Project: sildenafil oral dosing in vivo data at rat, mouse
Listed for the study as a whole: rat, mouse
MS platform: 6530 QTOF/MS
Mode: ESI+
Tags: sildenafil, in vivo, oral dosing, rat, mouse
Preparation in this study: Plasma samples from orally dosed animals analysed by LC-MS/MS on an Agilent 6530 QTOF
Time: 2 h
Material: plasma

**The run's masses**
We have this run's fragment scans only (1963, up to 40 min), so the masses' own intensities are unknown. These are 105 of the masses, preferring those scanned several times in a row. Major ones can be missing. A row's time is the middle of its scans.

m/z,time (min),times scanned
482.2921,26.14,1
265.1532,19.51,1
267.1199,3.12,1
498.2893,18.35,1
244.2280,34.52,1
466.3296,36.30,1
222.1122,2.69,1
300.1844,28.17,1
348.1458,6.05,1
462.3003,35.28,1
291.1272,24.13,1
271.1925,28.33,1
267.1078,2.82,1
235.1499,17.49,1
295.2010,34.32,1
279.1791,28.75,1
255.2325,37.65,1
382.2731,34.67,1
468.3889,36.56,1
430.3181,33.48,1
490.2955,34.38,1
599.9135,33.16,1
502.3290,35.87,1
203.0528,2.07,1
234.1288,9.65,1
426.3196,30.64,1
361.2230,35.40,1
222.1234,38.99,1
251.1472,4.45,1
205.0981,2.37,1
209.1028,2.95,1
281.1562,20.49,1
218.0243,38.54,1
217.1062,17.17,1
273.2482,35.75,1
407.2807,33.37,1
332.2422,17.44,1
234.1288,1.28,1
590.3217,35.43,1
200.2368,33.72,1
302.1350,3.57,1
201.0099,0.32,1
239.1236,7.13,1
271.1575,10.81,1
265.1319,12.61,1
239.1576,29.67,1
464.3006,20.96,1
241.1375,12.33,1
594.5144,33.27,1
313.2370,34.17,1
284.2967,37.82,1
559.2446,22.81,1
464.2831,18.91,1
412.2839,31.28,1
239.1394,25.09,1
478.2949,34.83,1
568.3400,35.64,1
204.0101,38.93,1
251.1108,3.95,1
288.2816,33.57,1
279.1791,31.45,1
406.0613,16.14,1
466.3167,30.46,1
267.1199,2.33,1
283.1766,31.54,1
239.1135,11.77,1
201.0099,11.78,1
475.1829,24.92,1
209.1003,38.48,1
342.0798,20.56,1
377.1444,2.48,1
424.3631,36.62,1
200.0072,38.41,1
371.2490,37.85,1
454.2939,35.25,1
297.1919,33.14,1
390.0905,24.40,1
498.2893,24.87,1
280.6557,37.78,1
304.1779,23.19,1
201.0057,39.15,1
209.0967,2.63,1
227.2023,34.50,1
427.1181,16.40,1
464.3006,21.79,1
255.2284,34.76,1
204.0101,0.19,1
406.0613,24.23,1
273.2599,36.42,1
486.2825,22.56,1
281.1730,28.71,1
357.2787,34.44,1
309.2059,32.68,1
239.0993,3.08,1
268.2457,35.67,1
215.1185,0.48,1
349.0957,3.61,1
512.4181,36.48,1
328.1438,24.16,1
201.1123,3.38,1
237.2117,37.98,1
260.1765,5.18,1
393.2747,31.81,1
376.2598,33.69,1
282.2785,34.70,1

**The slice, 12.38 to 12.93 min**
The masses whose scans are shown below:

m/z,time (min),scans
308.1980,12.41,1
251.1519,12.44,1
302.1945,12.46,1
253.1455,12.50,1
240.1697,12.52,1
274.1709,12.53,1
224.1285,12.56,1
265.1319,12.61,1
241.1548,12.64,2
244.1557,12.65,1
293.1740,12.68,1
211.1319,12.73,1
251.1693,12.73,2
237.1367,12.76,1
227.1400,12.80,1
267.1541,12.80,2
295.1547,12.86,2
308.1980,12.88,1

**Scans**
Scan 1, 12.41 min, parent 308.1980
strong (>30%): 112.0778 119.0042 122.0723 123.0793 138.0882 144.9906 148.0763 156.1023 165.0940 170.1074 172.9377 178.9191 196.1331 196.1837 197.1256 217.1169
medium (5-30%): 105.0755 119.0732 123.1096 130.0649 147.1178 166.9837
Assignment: Ion formula probably C16H26N3O3+. Some main peaks are unassigned, so the spectrum may be mixed.

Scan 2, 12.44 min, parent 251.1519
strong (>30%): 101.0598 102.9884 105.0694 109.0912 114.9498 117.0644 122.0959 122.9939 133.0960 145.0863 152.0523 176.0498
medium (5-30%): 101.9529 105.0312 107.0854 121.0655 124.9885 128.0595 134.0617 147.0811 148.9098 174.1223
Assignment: By mass alone: 122.0959 C8H12N+, 107.0854 C8H11+, 105.0694 C8H9+.

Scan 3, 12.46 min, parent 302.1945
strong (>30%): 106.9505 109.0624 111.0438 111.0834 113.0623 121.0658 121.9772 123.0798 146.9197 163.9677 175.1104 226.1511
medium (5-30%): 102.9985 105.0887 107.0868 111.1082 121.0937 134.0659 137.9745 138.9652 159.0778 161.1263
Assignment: No annotation.

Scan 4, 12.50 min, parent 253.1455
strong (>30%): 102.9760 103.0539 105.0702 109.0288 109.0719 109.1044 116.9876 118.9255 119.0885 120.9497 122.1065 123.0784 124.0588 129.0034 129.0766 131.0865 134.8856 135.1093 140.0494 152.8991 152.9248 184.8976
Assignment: By mass alone: 131.0865 C10H11+, 109.0288 C6H5O2+, 105.0702 C8H9+, 103.0539 C8H7+.

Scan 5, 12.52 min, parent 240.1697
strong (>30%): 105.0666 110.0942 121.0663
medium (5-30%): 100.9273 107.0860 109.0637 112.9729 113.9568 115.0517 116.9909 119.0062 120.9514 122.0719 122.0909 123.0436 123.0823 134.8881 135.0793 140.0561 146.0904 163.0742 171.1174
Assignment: By mass alone: 107.0860 C8H11+.

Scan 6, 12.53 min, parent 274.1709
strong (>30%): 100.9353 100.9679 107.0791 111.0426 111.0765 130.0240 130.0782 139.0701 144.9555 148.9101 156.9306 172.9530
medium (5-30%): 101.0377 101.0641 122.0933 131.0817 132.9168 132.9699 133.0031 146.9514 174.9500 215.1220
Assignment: Unassigned.

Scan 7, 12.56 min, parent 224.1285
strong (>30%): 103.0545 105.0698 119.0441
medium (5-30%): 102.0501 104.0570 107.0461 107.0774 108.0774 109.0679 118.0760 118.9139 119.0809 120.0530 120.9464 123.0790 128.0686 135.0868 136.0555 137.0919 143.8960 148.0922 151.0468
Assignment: Composition C12H18NO3+; not identified further. Some main peaks are unassigned, so the spectrum may be mixed.

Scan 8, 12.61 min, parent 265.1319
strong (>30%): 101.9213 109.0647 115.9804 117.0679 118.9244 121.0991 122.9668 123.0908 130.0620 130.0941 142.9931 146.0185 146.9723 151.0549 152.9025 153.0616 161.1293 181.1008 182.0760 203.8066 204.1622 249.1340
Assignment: No confident match or formula.

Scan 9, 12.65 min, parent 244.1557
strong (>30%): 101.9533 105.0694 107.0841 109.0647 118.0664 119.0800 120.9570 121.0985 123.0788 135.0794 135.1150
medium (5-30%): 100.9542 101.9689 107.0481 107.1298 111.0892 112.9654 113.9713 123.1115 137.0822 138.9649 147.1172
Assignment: No annotation.

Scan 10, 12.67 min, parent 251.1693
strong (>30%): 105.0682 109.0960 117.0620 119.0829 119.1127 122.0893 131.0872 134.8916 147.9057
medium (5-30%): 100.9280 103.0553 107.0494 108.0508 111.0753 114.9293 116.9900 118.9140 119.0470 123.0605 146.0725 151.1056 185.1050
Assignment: Unassigned.

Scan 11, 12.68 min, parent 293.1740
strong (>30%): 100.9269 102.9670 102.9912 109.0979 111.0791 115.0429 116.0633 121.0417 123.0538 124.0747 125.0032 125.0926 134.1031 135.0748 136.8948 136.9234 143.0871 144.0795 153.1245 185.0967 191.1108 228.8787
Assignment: No annotation.

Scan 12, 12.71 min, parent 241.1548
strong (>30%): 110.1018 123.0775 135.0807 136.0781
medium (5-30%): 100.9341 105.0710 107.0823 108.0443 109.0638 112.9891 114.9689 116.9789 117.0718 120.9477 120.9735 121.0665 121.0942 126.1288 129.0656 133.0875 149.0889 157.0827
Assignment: Ion formula probably C12H21N2O3+. Some main peaks are unassigned, so the spectrum may be mixed.

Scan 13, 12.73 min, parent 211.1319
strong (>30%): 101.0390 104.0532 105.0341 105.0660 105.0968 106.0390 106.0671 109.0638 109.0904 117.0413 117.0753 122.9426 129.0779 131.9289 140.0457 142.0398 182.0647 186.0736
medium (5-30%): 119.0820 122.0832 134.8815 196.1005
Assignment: The ion at 106.0671 would be the monomer if this is a proton-bound dimer.

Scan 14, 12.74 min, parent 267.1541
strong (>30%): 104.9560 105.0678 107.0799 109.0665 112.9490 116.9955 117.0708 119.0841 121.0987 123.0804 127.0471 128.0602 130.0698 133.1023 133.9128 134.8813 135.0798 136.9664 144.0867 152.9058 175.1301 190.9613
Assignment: By mass alone: 133.1023 C10H13+, 117.0708 C9H9+.

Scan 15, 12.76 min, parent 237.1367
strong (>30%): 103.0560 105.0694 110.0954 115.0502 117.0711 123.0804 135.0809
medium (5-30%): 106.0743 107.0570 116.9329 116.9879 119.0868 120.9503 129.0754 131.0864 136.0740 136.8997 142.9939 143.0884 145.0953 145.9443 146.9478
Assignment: By mass alone: 131.0864 C10H11+, 105.0694 C8H9+.

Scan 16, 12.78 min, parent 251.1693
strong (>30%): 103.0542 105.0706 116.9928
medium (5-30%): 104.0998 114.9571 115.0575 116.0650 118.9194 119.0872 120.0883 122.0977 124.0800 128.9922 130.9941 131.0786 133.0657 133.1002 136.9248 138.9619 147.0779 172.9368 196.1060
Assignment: Unknown.

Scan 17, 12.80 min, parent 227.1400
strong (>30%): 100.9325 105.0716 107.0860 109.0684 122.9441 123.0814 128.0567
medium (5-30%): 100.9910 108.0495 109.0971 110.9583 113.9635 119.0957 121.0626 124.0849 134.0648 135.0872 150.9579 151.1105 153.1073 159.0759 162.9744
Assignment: Ion formula probably C11H19N2O3+. The call may need more than this one scan. Some main peaks are unassigned, so the spectrum may be mixed.

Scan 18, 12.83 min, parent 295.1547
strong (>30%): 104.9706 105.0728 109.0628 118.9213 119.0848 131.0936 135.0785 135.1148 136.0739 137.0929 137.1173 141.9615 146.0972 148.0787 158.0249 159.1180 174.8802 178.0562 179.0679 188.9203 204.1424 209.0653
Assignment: By mass alone: 159.1180 C12H15+, 146.0972 C10H12N+, 119.0848 C9H11+.

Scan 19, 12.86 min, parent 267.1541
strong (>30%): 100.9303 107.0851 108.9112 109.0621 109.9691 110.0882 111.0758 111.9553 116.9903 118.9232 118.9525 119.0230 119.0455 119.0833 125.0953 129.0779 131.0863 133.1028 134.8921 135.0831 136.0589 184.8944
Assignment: By mass alone: 131.0863 C10H11+, 107.0851 C8H11+.

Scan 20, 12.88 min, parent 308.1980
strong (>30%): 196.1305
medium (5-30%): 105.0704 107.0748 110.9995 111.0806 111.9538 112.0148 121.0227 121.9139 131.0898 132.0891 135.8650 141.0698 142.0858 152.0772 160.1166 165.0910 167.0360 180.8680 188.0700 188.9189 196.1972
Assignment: Ion formula probably C16H26N3O3+. Some main peaks are unassigned, so the spectrum may be mixed.

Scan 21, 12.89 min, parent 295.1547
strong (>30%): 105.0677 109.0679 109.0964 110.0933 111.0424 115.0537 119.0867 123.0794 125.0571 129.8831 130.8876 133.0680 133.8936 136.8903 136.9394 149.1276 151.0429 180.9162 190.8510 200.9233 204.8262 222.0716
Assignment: Ion formula probably C16H23O5+. Some main peaks are unassigned, so the spectrum may be mixed.

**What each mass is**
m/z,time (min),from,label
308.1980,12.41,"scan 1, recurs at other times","tentatively C16H26N3O3+ (the spectrum may be mixed) (perhaps background, or a peak's tail)"
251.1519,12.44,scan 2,unassigned
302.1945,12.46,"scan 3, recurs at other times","unassigned (perhaps background, or a peak's tail)"
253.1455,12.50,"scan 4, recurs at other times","unassigned (perhaps background, or a peak's tail)"
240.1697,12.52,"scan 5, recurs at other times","unassigned (perhaps background, or a peak's tail)"
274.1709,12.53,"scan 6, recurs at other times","unassigned (perhaps background, or a peak's tail)"
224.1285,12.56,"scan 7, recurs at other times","probably C12H18NO3+ (the spectrum may be mixed) (perhaps background, or a peak's tail)"
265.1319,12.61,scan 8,unassigned
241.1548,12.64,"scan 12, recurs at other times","tentatively C12H21N2O3+ (the spectrum may be mixed) (perhaps background, or a peak's tail)"
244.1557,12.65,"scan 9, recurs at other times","unassigned (perhaps background, or a peak's tail)"
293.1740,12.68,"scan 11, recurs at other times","unassigned (perhaps background, or a peak's tail)"
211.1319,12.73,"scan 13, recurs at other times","unassigned (perhaps background, or a peak's tail)"
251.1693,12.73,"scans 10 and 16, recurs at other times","unassigned (perhaps background, or a peak's tail)"
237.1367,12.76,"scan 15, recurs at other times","unassigned (perhaps background, or a peak's tail)"
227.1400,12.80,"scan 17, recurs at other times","tentatively C11H19N2O3+ (the spectrum may be mixed) (perhaps background, or a peak's tail)"
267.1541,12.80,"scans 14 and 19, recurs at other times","unassigned (perhaps background, or a peak's tail)"
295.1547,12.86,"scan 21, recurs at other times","tentatively C16H23O5+ (the spectrum may be mixed) (perhaps background, or a peak's tail)"
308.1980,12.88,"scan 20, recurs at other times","tentatively C16H26N3O3+ (the spectrum may be mixed) (perhaps background, or a peak's tail)"